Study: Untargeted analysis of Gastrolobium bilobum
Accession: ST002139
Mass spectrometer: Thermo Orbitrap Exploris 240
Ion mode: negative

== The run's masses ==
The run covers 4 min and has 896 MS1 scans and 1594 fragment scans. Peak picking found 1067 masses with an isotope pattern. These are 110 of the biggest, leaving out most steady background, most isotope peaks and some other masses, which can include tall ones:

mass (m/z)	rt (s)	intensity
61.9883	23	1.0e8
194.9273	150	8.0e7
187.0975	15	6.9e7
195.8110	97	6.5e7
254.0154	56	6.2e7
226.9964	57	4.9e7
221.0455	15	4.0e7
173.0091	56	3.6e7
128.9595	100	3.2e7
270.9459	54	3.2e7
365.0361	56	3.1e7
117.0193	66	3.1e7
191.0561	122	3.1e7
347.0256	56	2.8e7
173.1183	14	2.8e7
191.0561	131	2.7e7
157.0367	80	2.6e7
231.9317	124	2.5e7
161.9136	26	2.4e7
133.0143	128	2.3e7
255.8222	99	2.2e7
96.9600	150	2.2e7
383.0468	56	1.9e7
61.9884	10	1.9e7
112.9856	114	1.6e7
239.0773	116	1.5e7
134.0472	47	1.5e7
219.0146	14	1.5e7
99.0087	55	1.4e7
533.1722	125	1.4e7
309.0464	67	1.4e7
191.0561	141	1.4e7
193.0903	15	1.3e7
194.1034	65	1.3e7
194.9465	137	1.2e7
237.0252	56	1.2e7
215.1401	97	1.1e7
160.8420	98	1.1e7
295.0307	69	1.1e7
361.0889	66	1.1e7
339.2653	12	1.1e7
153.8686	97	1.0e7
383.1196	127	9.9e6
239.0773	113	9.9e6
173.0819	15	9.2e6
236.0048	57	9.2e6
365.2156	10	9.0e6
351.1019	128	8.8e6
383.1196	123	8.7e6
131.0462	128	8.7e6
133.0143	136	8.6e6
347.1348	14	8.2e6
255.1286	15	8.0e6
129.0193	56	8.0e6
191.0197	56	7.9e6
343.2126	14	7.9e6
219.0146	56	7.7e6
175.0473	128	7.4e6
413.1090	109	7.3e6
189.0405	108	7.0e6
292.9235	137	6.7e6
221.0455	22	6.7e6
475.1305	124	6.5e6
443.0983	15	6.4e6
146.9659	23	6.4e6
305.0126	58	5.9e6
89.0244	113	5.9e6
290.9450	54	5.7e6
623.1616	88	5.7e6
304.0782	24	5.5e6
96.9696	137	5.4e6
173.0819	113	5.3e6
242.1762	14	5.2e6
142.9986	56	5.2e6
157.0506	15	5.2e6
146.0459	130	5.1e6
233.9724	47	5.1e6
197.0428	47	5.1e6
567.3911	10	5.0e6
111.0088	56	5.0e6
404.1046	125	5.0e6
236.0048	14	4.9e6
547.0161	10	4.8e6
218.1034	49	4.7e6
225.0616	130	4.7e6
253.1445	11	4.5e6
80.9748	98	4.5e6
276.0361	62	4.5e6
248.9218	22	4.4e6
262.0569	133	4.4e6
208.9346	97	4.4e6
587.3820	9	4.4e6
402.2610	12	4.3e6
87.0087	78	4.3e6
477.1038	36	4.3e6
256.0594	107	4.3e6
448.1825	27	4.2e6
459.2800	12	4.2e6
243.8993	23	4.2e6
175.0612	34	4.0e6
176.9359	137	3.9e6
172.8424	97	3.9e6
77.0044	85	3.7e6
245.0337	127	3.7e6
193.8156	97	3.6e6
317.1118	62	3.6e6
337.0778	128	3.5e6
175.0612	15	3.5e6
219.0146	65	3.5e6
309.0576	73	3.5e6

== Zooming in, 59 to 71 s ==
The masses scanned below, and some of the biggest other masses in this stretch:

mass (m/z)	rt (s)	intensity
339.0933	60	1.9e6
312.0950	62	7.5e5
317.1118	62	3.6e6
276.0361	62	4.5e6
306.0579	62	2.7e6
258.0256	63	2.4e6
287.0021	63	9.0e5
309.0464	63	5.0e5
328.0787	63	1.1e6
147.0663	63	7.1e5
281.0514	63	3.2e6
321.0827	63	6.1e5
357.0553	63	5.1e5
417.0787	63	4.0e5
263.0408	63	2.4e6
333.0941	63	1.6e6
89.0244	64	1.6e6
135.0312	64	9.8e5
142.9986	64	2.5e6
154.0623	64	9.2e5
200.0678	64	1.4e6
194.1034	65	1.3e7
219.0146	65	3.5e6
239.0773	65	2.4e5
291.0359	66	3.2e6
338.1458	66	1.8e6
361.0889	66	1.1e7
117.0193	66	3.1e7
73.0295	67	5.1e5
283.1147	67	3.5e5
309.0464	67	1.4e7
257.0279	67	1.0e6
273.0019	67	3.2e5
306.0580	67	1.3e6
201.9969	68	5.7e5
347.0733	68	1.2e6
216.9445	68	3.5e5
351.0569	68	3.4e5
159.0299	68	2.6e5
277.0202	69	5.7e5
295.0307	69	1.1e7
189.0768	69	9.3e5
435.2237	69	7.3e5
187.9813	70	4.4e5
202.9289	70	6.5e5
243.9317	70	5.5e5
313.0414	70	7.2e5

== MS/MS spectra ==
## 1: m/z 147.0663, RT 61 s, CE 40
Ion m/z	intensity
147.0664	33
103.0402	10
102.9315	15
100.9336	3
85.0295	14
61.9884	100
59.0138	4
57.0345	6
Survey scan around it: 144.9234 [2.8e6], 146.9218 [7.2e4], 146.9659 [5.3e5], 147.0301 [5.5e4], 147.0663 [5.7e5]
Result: Composition C6H11O4-; not identified further. Much of the strong signal is not assigned to this ion. The spectrum may be mixed.

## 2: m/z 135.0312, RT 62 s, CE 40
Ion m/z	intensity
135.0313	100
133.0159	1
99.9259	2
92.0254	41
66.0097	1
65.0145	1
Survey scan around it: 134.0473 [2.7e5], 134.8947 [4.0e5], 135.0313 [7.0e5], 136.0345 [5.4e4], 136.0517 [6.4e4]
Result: Composition C5H3N4O-; not identified further.
Annotated peaks:
- 135.0313: C5H3N4O- precursor
- 92.0254: C4H2N3-

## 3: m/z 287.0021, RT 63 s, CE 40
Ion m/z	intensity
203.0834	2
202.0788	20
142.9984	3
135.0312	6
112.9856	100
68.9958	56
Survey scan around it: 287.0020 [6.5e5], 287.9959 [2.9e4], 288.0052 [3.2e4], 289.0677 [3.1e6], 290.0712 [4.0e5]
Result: Composition C8H8NaO10-; not identified further. This ion alone may not settle the call.
Annotated peaks:
- 112.9856: C2H2NaO4-
- 68.9958: CH2NaO2-

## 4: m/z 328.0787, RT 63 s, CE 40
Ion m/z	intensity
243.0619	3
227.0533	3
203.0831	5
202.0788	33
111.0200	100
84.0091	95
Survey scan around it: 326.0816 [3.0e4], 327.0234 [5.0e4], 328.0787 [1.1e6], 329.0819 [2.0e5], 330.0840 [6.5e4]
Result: Formula: undetermined. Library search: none.

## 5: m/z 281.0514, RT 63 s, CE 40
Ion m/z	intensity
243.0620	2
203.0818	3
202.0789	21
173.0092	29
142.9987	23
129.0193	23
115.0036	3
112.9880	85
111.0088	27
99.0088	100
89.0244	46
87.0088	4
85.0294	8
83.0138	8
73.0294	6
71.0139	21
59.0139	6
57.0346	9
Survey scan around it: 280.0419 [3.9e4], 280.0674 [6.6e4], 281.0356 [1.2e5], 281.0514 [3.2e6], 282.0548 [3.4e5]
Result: Tentative composition C9H13O10-.
Ranked candidates for C9H14O10 [M-H]-:
- 2,3,5-trihydroxy-4-(2-hydroxypropanoyloxy)hexanedioic acid, CC(O)C(=O)OC(C(O)C(=O)O)C(O)C(O)C(=O)O: 6%
- O=C(O)CC(O)(CC(=O)OC(O)C(O)CO)C(=O)O: 4%
- O=C(O)C(C(=O)O)C1(O)OC(CO)C(O)C(O)C1O (in silico): 3%
- not listed: 87%
Annotated peaks:
- 173.0092: C6H5O6-
- 142.9987: C5H3O5-
- 129.0193: C5H5O4-
- 112.9880: C4HO4-
- 111.0088: C5H3O3-
- 99.0088: C4H3O3-
- 89.0244: C3H5O3-
- 87.0088: C3H3O3-
- 85.0294: C4H5O2-
- 83.0138: C4H3O2-
- 73.0294: C3H5O2-
- 71.0139: C3H3O2-
- 59.0139: C2H3O2-
- 57.0346: C3H5O-

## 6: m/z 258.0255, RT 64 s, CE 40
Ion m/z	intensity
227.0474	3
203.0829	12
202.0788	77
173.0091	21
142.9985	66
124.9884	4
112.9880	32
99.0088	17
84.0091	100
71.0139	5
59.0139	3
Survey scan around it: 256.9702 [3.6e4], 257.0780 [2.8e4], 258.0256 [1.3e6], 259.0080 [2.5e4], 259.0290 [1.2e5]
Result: Tentative composition C9H8NO8-.
Annotated peaks:
- 173.0091: C6H5O6-
- 142.9985: C5H3O5-
- 112.9880: C4HO4-
- 99.0088: C4H3O3-
- 84.0091: C3H2NO2-
- 71.0139: C3H3O2-

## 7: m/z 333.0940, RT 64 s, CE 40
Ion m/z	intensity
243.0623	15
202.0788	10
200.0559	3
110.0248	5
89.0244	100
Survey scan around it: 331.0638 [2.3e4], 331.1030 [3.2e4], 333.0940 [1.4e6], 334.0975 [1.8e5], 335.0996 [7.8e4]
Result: Tentative composition C12H17N2O9-.
Annotated peaks:
- 243.0623: C9H11N2O6-
- 110.0248: C5H4NO2-
- 89.0244: C3H5O3-

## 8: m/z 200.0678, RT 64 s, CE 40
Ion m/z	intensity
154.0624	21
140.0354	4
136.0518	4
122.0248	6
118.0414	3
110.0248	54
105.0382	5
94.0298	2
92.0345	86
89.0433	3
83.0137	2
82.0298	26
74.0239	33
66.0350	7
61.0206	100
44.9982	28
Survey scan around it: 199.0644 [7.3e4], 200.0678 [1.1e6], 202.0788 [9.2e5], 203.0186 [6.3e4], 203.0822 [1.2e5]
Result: Losses from the precursor: CH2O2 to 154.0624. Formula: undetermined. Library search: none.

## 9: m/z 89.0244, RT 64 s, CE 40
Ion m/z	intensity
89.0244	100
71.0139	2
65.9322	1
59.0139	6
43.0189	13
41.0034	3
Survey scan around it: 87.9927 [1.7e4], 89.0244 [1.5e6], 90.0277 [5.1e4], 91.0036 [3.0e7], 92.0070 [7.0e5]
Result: Appears at about the same time as scan 5, whose fragments include this mass, so it may be a piece formed before the scan. Without that clue: Composition C3H5O3-; not identified further.
Annotated peaks:
- 89.0244: C3H5O3- precursor
- 71.0139: C3H3O2-
- 59.0139: C2H3O2-
- 43.0189: C2H3O-
- 41.0034: C2HO-

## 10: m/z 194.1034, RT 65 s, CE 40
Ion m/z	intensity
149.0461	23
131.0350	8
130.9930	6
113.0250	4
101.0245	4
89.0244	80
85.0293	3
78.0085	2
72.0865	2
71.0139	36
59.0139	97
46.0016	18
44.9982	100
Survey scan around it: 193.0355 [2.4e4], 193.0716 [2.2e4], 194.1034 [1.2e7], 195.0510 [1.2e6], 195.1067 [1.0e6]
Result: Tentative composition C7H16NO5-.
Annotated peaks:
- 149.0461: C5H9O5-
- 131.0350: C5H7O4-
- 113.0250: C5H5O3-
- 89.0244: C3H5O3-
- 71.0139: C3H3O2-
- 59.0139: C2H3O2-
- 44.9982: CHO2-

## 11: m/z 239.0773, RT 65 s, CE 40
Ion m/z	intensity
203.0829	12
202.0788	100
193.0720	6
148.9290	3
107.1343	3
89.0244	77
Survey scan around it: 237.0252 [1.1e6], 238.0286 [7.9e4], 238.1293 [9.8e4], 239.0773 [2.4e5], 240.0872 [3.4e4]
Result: Tentative composition C8H15O8-. Much of the strong signal is not assigned to this ion.

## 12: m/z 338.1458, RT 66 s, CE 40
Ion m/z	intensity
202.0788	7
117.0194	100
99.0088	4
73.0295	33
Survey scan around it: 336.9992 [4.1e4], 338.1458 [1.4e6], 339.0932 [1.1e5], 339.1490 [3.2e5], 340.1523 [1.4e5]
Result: Ranked ion formulas (unconfirmed): C13H24NO9-, score 0.90. Assuming C13H24NO9-: peaks explained: 117.0194 C4H5O4-, 99.0088 C4H3O3-, 73.0295 C3H5O2-. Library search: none.

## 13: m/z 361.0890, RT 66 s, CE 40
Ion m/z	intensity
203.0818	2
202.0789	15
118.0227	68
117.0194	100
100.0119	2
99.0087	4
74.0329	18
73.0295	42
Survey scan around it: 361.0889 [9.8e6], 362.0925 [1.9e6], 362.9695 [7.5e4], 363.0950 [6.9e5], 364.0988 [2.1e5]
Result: Formula: undetermined. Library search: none.

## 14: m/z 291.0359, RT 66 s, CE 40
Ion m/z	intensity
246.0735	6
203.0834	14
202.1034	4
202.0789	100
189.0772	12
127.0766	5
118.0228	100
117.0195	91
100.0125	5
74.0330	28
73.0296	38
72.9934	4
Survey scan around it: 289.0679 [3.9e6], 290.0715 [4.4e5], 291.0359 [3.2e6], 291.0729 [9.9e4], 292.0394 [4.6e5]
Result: Tentative composition C10H11O10-. This ion alone may not settle the call. Much of the strong signal is not assigned to this ion.

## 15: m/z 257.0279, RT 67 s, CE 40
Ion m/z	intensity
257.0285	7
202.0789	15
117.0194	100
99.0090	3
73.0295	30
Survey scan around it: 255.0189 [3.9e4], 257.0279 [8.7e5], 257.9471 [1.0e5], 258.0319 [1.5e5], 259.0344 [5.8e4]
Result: Formula: undetermined. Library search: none.

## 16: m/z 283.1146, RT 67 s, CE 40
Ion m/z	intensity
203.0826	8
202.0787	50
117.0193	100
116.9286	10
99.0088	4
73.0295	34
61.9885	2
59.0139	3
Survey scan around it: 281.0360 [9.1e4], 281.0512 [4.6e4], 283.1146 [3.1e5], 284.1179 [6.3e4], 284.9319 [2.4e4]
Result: Formula: undetermined. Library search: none.

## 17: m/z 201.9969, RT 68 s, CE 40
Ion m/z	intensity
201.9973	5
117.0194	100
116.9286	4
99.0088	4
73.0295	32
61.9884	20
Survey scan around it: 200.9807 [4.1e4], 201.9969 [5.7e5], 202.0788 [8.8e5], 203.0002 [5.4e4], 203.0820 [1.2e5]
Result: Formula: undetermined. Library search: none. The spectrum may be mixed.

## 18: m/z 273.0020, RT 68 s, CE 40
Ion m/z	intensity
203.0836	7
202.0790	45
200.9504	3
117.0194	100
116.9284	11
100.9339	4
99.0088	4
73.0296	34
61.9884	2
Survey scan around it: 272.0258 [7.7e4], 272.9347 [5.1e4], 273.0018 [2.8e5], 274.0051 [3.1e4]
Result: Tentative composition C7H10ClO9-. This ion alone may not settle the call.
Annotated peaks:
- 117.0194: C4H5O4-
- 73.0296: C3H5O2-

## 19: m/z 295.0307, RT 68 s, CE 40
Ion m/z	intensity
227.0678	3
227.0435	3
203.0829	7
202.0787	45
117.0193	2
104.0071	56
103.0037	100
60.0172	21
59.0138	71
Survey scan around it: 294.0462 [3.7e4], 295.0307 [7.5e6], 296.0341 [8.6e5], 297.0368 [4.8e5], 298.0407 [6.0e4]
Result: Formula: undetermined. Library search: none.

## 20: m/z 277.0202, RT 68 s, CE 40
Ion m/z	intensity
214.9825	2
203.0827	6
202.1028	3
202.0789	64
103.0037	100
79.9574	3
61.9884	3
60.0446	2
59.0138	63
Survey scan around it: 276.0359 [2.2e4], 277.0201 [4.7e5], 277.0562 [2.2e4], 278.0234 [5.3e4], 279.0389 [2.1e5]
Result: Formula: undetermined. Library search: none.

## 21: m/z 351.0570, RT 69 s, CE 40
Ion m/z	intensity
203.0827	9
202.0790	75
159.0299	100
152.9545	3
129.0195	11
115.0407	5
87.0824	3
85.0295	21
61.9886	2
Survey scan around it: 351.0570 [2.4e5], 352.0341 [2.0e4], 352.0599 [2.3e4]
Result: Tentative composition C8H12ClN8O6-. This ion alone may not settle the call.

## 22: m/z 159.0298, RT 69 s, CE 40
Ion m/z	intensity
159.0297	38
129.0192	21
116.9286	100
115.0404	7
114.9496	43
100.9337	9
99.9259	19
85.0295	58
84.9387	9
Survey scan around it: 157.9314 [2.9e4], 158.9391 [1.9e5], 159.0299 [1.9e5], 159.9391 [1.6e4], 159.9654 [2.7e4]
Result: Appears at about the same time as scan 21, which has this ion among its fragments, so it may be a piece broken off in the ion source. Going by this scan only: C6H7O5-; most likely C6H8O5 as [M-H]-. No structure assigned. Much of the strong signal is not assigned to this ion. The spectrum may be mixed.

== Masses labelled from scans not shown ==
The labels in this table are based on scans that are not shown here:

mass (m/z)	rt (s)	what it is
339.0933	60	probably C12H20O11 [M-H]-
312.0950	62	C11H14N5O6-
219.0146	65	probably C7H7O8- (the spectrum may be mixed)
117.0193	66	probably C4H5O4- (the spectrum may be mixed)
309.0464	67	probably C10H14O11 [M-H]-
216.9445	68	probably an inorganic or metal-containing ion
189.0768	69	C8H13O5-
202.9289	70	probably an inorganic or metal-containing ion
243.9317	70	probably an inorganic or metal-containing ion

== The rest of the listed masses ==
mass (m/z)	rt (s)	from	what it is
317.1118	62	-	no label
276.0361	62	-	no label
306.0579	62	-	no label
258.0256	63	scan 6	tentatively C9H8NO8-
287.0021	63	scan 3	probably C8H8NaO10-
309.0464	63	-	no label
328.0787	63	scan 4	no label
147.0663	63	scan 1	probably C6H11O4- (the spectrum may be mixed)
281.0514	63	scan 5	tentatively C9H13O10-
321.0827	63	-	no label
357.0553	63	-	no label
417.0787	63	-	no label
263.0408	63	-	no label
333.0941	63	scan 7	tentatively C12H17N2O9-
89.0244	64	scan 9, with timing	C3H5O3-, probably an in-source fragment of the molecule that gives 194.1034 (tentatively C7H16NO5-)
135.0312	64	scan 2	C5H3N4O-
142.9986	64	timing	probably an in-source fragment of the molecule that gives 281.0514 (tentatively C9H13O10-)
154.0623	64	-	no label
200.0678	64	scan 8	no label
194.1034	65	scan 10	tentatively C7H16NO5-
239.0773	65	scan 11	tentatively C8H15O8- (the spectrum may be mixed)
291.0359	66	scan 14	tentatively C10H11O10- (the spectrum may be mixed)
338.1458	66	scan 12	no label
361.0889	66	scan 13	no label
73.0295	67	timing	probably an in-source fragment of the molecule that gives 273.0019 (tentatively C7H10ClO9-)
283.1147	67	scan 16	no label
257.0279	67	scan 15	no label
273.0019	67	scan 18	tentatively C7H10ClO9-
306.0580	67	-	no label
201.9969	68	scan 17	no label
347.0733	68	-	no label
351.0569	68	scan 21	tentatively C8H12ClN8O6-
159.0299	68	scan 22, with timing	C6H7O5-, probably an in-source fragment of the molecule that gives 351.0569 (tentatively C8H12ClN8O6-)
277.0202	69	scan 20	no label
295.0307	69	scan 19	no label
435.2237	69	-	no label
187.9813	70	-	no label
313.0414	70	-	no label